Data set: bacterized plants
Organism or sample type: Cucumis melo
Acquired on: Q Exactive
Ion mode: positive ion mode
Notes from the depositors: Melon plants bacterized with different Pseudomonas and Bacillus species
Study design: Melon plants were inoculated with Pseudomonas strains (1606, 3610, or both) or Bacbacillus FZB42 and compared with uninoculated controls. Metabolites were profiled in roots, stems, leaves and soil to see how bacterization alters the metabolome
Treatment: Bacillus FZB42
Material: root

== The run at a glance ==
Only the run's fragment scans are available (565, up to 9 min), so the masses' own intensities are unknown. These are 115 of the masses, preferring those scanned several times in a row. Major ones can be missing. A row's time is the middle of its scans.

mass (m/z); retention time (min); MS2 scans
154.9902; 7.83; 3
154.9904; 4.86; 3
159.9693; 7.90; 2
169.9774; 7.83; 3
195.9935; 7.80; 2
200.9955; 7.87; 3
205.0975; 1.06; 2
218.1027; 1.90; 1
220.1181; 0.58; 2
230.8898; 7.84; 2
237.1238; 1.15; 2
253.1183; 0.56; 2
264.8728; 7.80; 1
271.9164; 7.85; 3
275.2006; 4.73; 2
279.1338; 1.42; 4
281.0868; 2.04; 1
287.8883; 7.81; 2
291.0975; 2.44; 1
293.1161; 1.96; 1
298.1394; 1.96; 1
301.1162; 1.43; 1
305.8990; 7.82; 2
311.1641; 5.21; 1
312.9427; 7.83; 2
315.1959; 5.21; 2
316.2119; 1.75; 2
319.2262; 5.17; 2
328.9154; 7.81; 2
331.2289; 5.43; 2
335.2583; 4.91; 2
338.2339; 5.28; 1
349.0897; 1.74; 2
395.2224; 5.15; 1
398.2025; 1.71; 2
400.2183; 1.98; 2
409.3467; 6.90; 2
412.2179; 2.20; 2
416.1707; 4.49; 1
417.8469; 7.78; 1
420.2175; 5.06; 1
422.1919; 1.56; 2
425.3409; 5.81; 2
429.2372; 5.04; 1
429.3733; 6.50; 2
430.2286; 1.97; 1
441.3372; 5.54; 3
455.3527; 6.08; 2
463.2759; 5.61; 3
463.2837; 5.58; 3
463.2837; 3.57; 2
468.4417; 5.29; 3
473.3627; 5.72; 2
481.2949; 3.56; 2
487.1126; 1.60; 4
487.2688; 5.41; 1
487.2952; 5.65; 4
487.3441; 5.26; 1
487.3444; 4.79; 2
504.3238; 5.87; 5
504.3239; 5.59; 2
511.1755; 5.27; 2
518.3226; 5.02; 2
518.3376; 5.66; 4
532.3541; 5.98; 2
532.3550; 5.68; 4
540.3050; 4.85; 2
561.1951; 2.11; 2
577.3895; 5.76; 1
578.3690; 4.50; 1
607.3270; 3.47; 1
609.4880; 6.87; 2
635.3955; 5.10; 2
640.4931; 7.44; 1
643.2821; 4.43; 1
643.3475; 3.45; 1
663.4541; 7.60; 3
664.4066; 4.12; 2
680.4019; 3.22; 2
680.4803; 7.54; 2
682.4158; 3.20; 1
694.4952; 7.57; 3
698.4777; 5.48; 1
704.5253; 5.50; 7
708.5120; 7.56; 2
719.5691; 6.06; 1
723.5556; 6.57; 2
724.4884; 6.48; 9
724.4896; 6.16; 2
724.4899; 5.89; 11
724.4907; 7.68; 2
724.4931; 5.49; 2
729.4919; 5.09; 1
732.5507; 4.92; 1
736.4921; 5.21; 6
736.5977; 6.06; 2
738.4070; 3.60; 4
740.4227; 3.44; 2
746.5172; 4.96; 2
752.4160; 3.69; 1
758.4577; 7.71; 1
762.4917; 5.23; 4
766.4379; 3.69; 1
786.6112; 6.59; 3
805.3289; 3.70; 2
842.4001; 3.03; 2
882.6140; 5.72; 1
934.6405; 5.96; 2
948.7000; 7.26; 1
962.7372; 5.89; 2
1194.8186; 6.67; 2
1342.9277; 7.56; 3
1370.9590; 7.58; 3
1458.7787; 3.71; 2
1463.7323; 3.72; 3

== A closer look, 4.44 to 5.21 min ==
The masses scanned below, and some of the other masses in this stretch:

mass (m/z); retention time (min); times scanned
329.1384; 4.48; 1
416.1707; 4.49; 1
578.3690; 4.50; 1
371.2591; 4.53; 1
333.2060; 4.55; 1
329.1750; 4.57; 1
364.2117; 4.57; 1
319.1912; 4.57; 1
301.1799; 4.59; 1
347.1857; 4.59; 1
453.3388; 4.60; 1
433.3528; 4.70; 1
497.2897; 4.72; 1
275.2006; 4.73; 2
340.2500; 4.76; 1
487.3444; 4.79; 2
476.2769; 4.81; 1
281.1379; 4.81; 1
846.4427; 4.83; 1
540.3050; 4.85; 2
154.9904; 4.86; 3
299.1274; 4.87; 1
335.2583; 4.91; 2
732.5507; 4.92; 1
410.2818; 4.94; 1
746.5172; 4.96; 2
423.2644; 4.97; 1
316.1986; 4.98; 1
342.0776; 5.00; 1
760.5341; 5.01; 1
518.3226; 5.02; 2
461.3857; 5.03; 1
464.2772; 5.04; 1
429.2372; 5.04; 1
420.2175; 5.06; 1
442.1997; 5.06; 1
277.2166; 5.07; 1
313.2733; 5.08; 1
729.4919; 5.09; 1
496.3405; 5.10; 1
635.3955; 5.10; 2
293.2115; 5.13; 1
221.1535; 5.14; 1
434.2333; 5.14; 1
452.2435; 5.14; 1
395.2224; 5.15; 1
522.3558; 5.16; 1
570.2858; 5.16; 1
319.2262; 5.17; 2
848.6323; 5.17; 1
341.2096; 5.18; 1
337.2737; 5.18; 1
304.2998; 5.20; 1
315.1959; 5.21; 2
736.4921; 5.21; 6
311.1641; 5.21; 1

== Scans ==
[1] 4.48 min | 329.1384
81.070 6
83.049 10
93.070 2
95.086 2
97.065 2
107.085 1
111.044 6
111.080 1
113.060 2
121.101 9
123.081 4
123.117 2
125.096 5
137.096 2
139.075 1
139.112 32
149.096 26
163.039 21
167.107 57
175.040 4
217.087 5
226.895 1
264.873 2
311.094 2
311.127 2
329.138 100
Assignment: Composition C19H21O5+; not identified further. (p = 1.00). Class: Coumarins and derivatives.
Assigned peaks: 81.070: C6H9+ | 83.049: C5H7O+ | 111.044: C6H7O2+ | 113.060: C6H9O2+ | 121.101: C9H13+ | 123.081: C8H11O+ | 125.096: C8H13O+ | 139.112: C9H15O+ | 149.096: C10H13O+ | 163.039: C9H7O3+ | 167.107: C10H15O2+ | 175.040: C10H7O3+ | 217.087: C13H13O3+ | 329.138: C19H21O5+ precursor

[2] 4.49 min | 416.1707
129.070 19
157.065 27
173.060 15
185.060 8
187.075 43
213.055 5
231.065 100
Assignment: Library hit: Deoxypodophyllotoxin; C22H22O7; [M+NH4]+; COc1cc(C2c3cc4c(cc3CC3COC(=O)C32)OCO4)cc(OC)c1OC. Belongs to Lignans, neolignans and related compounds > Lignan lactones.
Assigned peaks: 129.070: C10H9+ | 157.065: C11H9O+ | 173.060: C11H9O2+ | 185.060: C12H9O2+ | 187.075: C12H11O2+ | 231.065: C13H11O4+ from *C1c2cc3c(cc2CC2COC(=O)C21)OCO3

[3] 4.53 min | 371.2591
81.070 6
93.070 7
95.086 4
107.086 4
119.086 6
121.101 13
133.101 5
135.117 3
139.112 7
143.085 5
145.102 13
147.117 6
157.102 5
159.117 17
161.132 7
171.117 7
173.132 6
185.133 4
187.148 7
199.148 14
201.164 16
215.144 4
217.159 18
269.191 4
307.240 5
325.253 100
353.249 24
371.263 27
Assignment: Tentatively 3,12-Diketocholanic acid, CC(CCC(=O)O)C1CCC2C3CCC4CC(=O)CCC4(C)C3CC(=O)C12C or a related isomer (C24H36O4, [M+H-H2O]+). (p = 0.51).
Structure candidates for C24H36O4 [M+H-H2O]+, most likely first: 3,12-Diketocholanic acid, CC(CCC(=O)O)C1CCC2C3CCC4CC(=O)CCC4(C)C3CC(=O)C12C, p=41% | CC(C)C1=CC23CCC4C(C)(C(=O)O)CCCC4(C)C2CC1CC(OC=O)C3, p=10% | 7,12-Dioxo-5beta-cholan-24-oic acid, CC(CCC(=O)O)C1CCC2C3C(=O)CC4CCCCC4(C)C3CC(=O)C12C, p=5% | 3,7-Diketocholanic acid, CC(CCC(=O)O)C1CCC2C3C(=O)CC4CC(=O)CCC4(C)C3CCC12C, p=4% | other, p=40%
Assigned peaks: 81.070: C6H9+ | 93.070: C7H9+ | 95.086: C7H11+ | 107.086: C8H11+ | 119.086: C9H11+ | 121.101: C9H13+ | 133.101: C10H13+ | 139.112: C9H15O+ | 143.085: C11H11+ | 145.102: C11H13+ | 147.117: C11H15+ | 157.102: C12H13+ | 159.117: C12H15+ | 161.132: C12H17+ | 171.117: C13H15+ | 173.132: C13H17+ | 185.133: C14H17+ | 187.148: C14H19+ | 199.148: C15H19+ | 201.164: C15H21+ | 215.144: C15H19O+ | 217.159: C15H21O+ | 325.253: C23H33O+ (loss of CH2O2) | 353.249: C24H33O2+ (loss of H2O) | 371.263: C24H35O3+ precursor

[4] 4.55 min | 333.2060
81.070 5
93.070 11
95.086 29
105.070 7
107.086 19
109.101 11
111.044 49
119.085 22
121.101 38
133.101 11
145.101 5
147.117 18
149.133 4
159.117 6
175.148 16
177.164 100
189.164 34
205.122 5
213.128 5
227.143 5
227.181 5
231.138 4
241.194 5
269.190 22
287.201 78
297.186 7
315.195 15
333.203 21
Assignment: Likely formula C20H28O4 ([M+H]+, ion C20H29O4+). (p = 0.89).
Assigned peaks: 81.070: C6H9+ | 93.070: C7H9+ | 95.086: C7H11+ | 105.070: C8H9+ | 107.086: C8H11+ | 109.101: C8H13+ | 111.044: C6H7O2+ | 119.085: C9H11+ | 121.101: C9H13+ | 133.101: C10H13+ | 145.101: C11H13+ | 147.117: C11H15+ | 149.133: C11H17+ | 159.117: C12H15+ | 175.148: C13H19+ | 177.164: C13H21+ | 189.164: C14H21+ | 205.122: C13H17O2+ | 213.128: C15H17O+ | 227.143: C16H19O+ | 241.194: C18H25+ (loss of C2H4O4) | 269.190: C19H25O+ (loss of CH2O2 + H2O) | 287.201: C19H27O2+ (loss of CH2O2) | 297.186: C20H25O2+ (loss of 2 H2O) | 315.195: C20H27O3+ (loss of H2O) | 333.203: C20H29O4+ precursor

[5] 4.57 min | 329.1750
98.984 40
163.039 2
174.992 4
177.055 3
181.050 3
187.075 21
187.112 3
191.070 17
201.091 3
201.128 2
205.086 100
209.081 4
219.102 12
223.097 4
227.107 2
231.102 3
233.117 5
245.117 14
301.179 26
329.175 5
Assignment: Composition C20H25O4+; not identified further. (p = 1.00).
Assigned peaks: 187.075: C12H11O2+ | 191.070: C11H11O3+ | 205.086: C12H13O3+ | 219.102: C13H15O3+ | 233.117: C14H17O3+ (loss of C6H8O) | 245.117: C15H17O3+ (loss of C5H8O) | 301.179: C19H25O3+ (loss of CO) | 329.175: C20H25O4+ precursor

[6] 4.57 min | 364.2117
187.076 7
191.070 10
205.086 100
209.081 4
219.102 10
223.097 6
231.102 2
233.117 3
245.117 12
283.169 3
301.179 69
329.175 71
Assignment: Composition C20H30NO5+; not identified further. (p = 1.00). Class: Prenol lipids.
Assigned peaks: 187.076: C12H11O2+ | 191.070: C11H11O3+ | 205.086: C12H13O3+ | 209.081: C11H13O4+ | 219.102: C13H15O3+ | 223.097: C12H15O4+ | 245.117: C15H17O3+ | 301.179: C19H25O3+ (loss of CH5NO2) | 329.175: C20H25O4+ (loss of H2O + NH3)

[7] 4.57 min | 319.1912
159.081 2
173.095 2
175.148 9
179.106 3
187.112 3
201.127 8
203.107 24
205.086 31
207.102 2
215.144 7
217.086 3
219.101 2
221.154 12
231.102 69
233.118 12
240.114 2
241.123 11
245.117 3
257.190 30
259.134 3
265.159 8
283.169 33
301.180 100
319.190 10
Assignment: Composition C19H27O4+; not identified further. (p = 1.00).
Assigned peaks: 175.148: C13H19+ | 201.127: C14H17O+ | 203.107: C13H15O2+ | 205.086: C12H13O3+ | 215.144: C15H19O+ | 221.154: C14H21O2+ (loss of C5H6O2) | 231.102: C14H15O3+ (loss of C5H12O) | 233.118: C14H17O3+ (loss of C5H10O) | 241.123: C16H17O2+ | 257.190: C18H25O+ (loss of CH2O3) | 265.159: C19H21O+ (loss of 3 H2O) | 283.169: C19H23O2+ (loss of 2 H2O) | 301.180: C19H25O3+ (loss of H2O) | 319.190: C19H27O4+ precursor

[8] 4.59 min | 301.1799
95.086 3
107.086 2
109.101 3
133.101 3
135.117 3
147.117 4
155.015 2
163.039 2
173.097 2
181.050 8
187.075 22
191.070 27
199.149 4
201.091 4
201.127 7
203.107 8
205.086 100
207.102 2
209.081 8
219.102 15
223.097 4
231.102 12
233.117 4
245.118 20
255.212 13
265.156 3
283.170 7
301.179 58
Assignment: Composition C19H25O3+; not identified further. (p = 1.00).
Assigned peaks: 187.075: C12H11O2+ | 191.070: C11H11O3+ | 201.127: C14H17O+ | 203.107: C13H15O2+ (loss of C6H10O) | 205.086: C12H13O3+ (loss of C7H12) | 219.102: C13H15O3+ (loss of C6H10) | 231.102: C14H15O3+ (loss of C5H10) | 245.118: C15H17O3+ (loss of C4H8) | 283.170: C19H23O2+ (loss of H2O) | 301.179: C19H25O3+ precursor

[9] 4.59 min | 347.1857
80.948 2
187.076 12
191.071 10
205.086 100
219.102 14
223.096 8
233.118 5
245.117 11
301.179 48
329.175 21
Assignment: Likely formula C20H26O5 ([M+H]+, ion C20H27O5+). (p = 0.78). Class: Prenol lipids.
Structure candidates for C20H26O5 [M+H]+, most likely first: CC(=CCCC(C)C1CCC(C)c2c(O)cc(C(=O)O)cc21)C(=O)O (in silico), p=17% | CC(C)=CCCC(C(=O)O)C1CCC(C)c2c(O)cc(C(=O)O)cc21 (in silico), p=3% | other, p=80%
Assigned peaks: 187.076: C12H11O2+ | 191.071: C11H11O3+ | 205.086: C12H13O3+ | 219.102: C13H15O3+ | 223.096: C12H15O4+ | 233.118: C14H17O3+ | 245.117: C15H17O3+ | 301.179: C19H25O3+ (loss of CH2O2) | 329.175: C20H25O4+ (loss of H2O)

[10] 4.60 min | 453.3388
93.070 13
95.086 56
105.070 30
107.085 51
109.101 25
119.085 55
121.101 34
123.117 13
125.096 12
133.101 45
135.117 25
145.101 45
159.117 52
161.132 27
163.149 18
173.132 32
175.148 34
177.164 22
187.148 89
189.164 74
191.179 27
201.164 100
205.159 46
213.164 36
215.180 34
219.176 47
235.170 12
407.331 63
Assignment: Composition C30H45O3+; not identified further. (p = 1.00). Class: Prenol lipids.
Assigned peaks: 93.070: C7H9+ | 95.086: C7H11+ | 105.070: C8H9+ | 107.085: C8H11+ | 109.101: C8H13+ | 119.085: C9H11+ | 121.101: C9H13+ | 123.117: C9H15+ | 125.096: C8H13O+ | 133.101: C10H13+ | 135.117: C10H15+ | 145.101: C11H13+ | 159.117: C12H15+ | 161.132: C12H17+ | 173.132: C13H17+ | 175.148: C13H19+ | 177.164: C13H21+ | 187.148: C14H19+ | 189.164: C14H21+ | 191.179: C14H23+ | 201.164: C15H21+ | 205.159: C14H21O+ | 213.164: C16H21+ | 215.180: C16H23+ | 235.170: C15H23O2+ | 407.331: C29H43O+ (loss of CH2O2)

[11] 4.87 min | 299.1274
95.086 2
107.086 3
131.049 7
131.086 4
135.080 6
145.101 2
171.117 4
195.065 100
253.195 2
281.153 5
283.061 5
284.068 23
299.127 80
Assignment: Likely formula C18H18O4 ([M+H]+, ion C18H19O4+). A better scan would help confirm this. (p = 0.83).
Assigned peaks: 131.049: C9H7O+ | 131.086: C10H11+ | 135.080: C9H11O+ | 171.117: C13H15+ | 195.065: C10H11O4+ | 299.127: C18H19O4+ precursor

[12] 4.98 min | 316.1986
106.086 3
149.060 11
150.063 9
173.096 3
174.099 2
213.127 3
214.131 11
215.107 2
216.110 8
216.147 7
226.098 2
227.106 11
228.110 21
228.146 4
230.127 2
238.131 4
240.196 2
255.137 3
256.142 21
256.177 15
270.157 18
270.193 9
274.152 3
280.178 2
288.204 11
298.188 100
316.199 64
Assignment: Ion formula probably C20H27O3+. The selected precursor is its M+1 isotope peak.

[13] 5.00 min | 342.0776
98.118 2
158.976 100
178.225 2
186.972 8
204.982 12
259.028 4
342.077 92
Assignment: Propiconazole, CCCC1COC(Cn2cncn2)(c2ccc(Cl)cc2Cl)O1; C15H17Cl2N3O2, [M+H]+. No standard was run. (p = 0.95). Class: Benzene and substituted derivatives.
Structure candidates for C15H17Cl2N3O2 [M+H]+, most likely first: Propiconazole, CCCC1COC(Cn2cncn2)(c2ccc(Cl)cc2Cl)O1, p=95% | other, p=5%
Assigned peaks: 158.976: C7H5Cl2+ | 186.972: C8H5Cl2O+ | 204.982: C8H7Cl2O2+ | 342.077: C15H18Cl2N3O2+ precursor

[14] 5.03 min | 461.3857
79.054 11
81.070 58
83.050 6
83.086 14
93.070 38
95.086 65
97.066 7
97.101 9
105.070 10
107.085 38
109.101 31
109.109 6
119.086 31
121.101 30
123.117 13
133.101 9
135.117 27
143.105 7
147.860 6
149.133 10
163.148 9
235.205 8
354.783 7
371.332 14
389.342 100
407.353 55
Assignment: Likely formula C26H52O6 ([M+H]+, ion C26H53O6+). (p = 0.91).
Structure candidates for C26H52O6 [M+H]+, most likely first: 2,16,17,21-tetrahydroxyhexacosanoic acid, CCCCCC(O)CCCC(O)C(O)CCCCCCCCCCCCCC(O)C(=O)O, p=11% | [1,2,2,3,3-pentakis(hydroxymethyl)cycloicosyl]methanol, OCC1(CO)CCCCCCCCCCCCCCCCCC(CO)(CO)C1(CO)CO, p=3% | other, p=86%
Assigned peaks: 79.054: C6H7+ | 81.070: C6H9+ | 83.050: C5H7O+ | 83.086: C6H11+ | 93.070: C7H9+ | 95.086: C7H11+ | 97.066: C6H9O+ | 97.101: C7H13+ | 105.070: C8H9+ | 107.085: C8H11+ | 109.101: C8H13+ | 119.086: C9H11+ | 121.101: C9H13+ | 123.117: C9H15+ | 133.101: C10H13+ | 135.117: C10H15+ | 149.133: C11H17+ | 163.148: C12H19+ | 235.205: C16H27O+ | 371.332: C26H43O+ | 389.342: C26H45O2+ | 407.353: C26H47O3+ (loss of 3 H2O)

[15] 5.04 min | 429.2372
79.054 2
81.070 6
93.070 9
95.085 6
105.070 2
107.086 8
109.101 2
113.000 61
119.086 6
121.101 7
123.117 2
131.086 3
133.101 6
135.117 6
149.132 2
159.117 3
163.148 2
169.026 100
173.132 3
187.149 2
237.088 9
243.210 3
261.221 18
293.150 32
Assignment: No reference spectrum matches. Formula: undetermined. By mass alone: 135.117 C10H15+, 133.101 C10H13+, 121.101 C9H13+, 119.086 C9H11+, 107.086 C8H11+, 95.085 C7H11+, 93.070 C7H9+, 81.070 C6H9+.

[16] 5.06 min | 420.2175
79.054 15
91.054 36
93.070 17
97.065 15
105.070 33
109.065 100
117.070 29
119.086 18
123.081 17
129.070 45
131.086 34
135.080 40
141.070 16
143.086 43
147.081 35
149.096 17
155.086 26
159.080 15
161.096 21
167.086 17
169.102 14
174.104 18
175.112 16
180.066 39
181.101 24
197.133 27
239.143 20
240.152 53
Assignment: Ion formula probably C26H30NO4+. (p = 0.56).
Assigned peaks: 79.054: C6H7+ | 91.054: C7H7+ | 93.070: C7H9+ | 97.065: C6H9O+ | 105.070: C8H9+ | 109.065: C7H9O+ | 117.070: C9H9+ | 119.086: C9H11+ | 123.081: C8H11O+ | 129.070: C10H9+ | 131.086: C10H11+ | 135.080: C9H11O+ | 141.070: C11H9+ | 143.086: C11H11+ | 147.081: C10H11O+ | 149.096: C10H13O+ | 155.086: C12H11+ | 159.080: C11H11O+ | 161.096: C11H13O+ | 167.086: C13H11+ | 169.102: C13H13+ | 174.104: C12H14O+• | 175.112: C12H15O+ | 180.066: C9H10NO3+ | 181.101: C14H13+ | 197.133: C15H17+ | 239.143: C17H19O+ | 240.152: C17H20O+•

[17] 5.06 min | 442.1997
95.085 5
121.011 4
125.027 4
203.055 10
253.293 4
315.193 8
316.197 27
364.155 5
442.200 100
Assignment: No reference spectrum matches. Ranked ion formulas (unconfirmed): C16H38NNaO7PS+ 0.69. If C16H38NNaO7PS+: fragment formulas: 364.155 C12H31NO7PS+, 315.193 C13H32O6P+, 125.027 C3H9O3S+, 121.011 C7H5S+, 95.085 C7H11+.

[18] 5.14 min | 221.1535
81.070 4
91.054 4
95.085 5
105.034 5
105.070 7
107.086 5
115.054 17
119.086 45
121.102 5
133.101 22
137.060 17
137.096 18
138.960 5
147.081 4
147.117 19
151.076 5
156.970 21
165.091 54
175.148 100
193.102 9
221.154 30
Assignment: Composition C14H21O2+; not identified further. (p = 1.00).
Assigned peaks: 91.054: C7H7+ | 95.085: C7H11+ | 105.034: C7H5O+ | 105.070: C8H9+ | 107.086: C8H11+ | 115.054: C9H7+ | 119.086: C9H11+ | 121.102: C9H13+ | 133.101: C10H13+ (loss of C4H8O2) | 137.060: C8H9O2+ (loss of C6H12) | 137.096: C9H13O+ (loss of C5H8O) | 147.081: C10H11O+ (loss of C4H10O) | 147.117: C11H15+ (loss of C3H6O2) | 151.076: C9H11O2+ (loss of C5H10) | 165.091: C10H13O2+ (loss of C4H8) | 175.148: C13H19+ (loss of CH2O2) | 221.154: C14H21O2+ precursor

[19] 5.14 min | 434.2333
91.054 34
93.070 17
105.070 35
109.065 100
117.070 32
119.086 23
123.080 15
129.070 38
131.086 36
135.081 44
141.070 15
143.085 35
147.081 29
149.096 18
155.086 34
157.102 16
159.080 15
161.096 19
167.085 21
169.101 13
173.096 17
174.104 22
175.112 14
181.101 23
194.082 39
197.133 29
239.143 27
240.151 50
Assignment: Ion formula probably C27H32NO4+. This ion alone may not settle the call. (p = 0.83).
Assigned peaks: 91.054: C7H7+ | 93.070: C7H9+ | 105.070: C8H9+ | 109.065: C7H9O+ | 117.070: C9H9+ | 119.086: C9H11+ | 123.080: C8H11O+ | 129.070: C10H9+ | 131.086: C10H11+ | 135.081: C9H11O+ | 141.070: C11H9+ | 143.085: C11H11+ | 147.081: C10H11O+ | 149.096: C10H13O+ | 155.086: C12H11+ | 157.102: C12H13+ | 159.080: C11H11O+ | 161.096: C11H13O+ | 167.085: C13H11+ | 169.101: C13H13+ | 173.096: C12H13O+ | 174.104: C12H14O+• | 175.112: C12H15O+ | 181.101: C14H13+ | 194.082: C10H12NO3+ | 197.133: C15H17+ | 239.143: C17H19O+ | 240.151: C17H20O+•

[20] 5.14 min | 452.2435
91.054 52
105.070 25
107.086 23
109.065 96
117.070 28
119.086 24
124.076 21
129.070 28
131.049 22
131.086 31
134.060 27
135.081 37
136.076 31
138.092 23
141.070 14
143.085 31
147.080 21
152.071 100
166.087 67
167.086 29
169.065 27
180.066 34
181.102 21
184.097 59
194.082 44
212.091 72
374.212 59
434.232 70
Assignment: Ion formula probably C27H34NO5+. (p = 0.86).
Assigned peaks: 91.054: C7H7+ | 105.070: C8H9+ | 107.086: C8H11+ | 109.065: C7H9O+ | 117.070: C9H9+ | 119.086: C9H11+ | 124.076: C7H10NO+ | 129.070: C10H9+ | 131.049: C9H7O+ | 131.086: C10H11+ | 134.060: C8H8NO+ | 135.081: C9H11O+ | 136.076: C8H10NO+ | 138.092: C8H12NO+ | 141.070: C11H9+ | 143.085: C11H11+ | 147.080: C10H11O+ | 152.071: C8H10NO2+ | 166.087: C9H12NO2+ | 167.086: C13H11+ | 169.065: C12H9O+ | 180.066: C9H10NO3+ | 181.102: C14H13+ | 184.097: C9H14NO3+ | 212.091: C10H14NO4+ | 374.212: C25H28NO2+ (loss of C2H6O3) | 434.232: C27H32NO4+ (loss of H2O)

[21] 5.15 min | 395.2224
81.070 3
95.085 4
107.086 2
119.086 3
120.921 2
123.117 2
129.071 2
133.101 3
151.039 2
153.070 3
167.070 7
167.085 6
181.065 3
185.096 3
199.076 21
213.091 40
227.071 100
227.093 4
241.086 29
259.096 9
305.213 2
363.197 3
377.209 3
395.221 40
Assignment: Composition C25H31O4+; not identified further. (p = 0.99).
Assigned peaks: 167.070: C9H11O3+ | 167.085: C13H11+ | 199.076: C13H11O2+ | 213.091: C14H13O2+ | 227.071: C14H11O3+ | 241.086: C15H13O3+ | 259.096: C15H15O4+ | 395.221: C25H31O4+ precursor

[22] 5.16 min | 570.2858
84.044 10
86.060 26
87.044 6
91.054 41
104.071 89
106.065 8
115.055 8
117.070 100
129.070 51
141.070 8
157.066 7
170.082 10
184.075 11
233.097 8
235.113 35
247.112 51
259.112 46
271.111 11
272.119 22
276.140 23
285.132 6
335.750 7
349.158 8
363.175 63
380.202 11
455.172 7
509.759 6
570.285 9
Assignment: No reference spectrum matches. Ranked ion formulas (unconfirmed): C35H40NO6+ 0.62. If C35H40NO6+: assigned ions: 380.202 C27H26NO+, 363.175 C27H23O+, 349.158 C26H21O+, 276.140 C19H18NO+, 259.112 C19H15O+, 247.112 C18H15O+, 235.113 C17H15O+, 233.097 C17H13O+, 170.082 C8H12NO3+, 157.066 C11H9O+, 141.070 C11H9+, 129.070 C10H9+, 117.070 C9H9+, 115.055 C9H7+, 106.065 C7H8N+, 104.071 C4H10NO2+, 91.054 C7H7+, 87.044 C4H7O2+, 86.060 C4H8NO+, 84.044 C4H6NO+.

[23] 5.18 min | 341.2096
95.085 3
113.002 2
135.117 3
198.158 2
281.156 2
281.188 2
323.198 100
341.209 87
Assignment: Composition C20H30NaO3+; not identified further. This ion alone may not settle the call. (p = 0.94).
Assigned peaks: 323.198: C20H28NaO2+ (loss of H2O) | 341.209: C20H30NaO3+ precursor

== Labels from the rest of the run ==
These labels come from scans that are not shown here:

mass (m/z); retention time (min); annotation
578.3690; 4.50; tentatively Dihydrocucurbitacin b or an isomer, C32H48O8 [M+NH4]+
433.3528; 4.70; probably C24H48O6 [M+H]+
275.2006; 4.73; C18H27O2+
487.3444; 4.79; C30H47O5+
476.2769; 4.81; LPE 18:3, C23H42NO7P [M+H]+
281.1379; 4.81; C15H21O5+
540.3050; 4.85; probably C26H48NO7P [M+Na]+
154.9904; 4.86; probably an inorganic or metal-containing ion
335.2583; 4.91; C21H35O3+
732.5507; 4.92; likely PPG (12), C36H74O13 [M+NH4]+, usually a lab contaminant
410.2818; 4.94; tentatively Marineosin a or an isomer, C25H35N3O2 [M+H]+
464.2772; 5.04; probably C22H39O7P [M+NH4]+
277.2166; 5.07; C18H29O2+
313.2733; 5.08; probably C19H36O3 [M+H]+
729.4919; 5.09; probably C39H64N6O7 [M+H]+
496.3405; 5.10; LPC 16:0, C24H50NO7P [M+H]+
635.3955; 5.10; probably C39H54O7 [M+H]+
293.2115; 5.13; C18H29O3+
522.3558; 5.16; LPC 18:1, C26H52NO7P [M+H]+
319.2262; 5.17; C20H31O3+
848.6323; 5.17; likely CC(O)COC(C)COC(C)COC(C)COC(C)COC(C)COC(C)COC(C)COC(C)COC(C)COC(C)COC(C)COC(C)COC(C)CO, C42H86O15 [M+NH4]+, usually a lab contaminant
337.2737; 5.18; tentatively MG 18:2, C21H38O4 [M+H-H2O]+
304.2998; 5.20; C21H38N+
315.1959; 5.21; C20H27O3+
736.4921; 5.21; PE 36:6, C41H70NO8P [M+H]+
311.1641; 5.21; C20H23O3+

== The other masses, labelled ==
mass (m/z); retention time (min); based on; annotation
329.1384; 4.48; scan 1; C19H21O5+
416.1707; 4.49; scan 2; putatively Deoxypodophyllotoxin, C22H22O7 [M+NH4]+
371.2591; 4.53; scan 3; tentatively 3,12-Diketocholanic acid or an isomer, C24H36O4 [M+H-H2O]+
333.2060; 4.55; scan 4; probably C20H28O4 [M+H]+
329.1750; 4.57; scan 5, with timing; probably [M+H-H2O]+ of the molecule that gives 347.1857 (C20H26O5)
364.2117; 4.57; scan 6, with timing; probably [M+NH4]+ of the molecule that gives 347.1857 (C20H26O5)
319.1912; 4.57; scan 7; C19H27O4+
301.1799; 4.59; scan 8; C19H25O3+
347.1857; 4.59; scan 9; probably C20H26O5 [M+H]+
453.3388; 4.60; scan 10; C30H45O3+
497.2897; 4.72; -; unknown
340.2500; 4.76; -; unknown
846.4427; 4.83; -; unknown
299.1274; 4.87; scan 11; probably C18H18O4 [M+H]+
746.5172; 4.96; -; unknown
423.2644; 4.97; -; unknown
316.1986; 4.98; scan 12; perhaps an isotope peak of C20H27O3+
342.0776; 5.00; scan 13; Propiconazole, C15H17Cl2N3O2 [M+H]+
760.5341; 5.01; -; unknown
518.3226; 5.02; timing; probably [M+Na]+ of the molecule that gives 496.3405 (LPC 16:0)
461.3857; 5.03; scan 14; probably C26H52O6 [M+H]+
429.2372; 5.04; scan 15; unknown
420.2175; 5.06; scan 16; tentatively C26H30NO4+
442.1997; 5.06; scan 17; unknown
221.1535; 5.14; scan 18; C14H21O2+
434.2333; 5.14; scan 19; tentatively C27H32NO4+
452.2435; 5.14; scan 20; tentatively C27H34NO5+
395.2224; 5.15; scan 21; C25H31O4+
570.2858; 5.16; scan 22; unknown
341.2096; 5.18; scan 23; probably C20H30NaO3+

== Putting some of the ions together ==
- At 4.59 min, 3 masses probably come from one molecule, C20H26O5: 347.1857 [M+H]+, 364.2117 [M+NH4]+ and 329.1750 [M+H-H2O]+.
- At 5.10 min, 2 masses probably come from one molecule, LPC 16:0 (C24H50NO7P): 496.3405 [M+H]+ and 518.3226 [M+Na]+.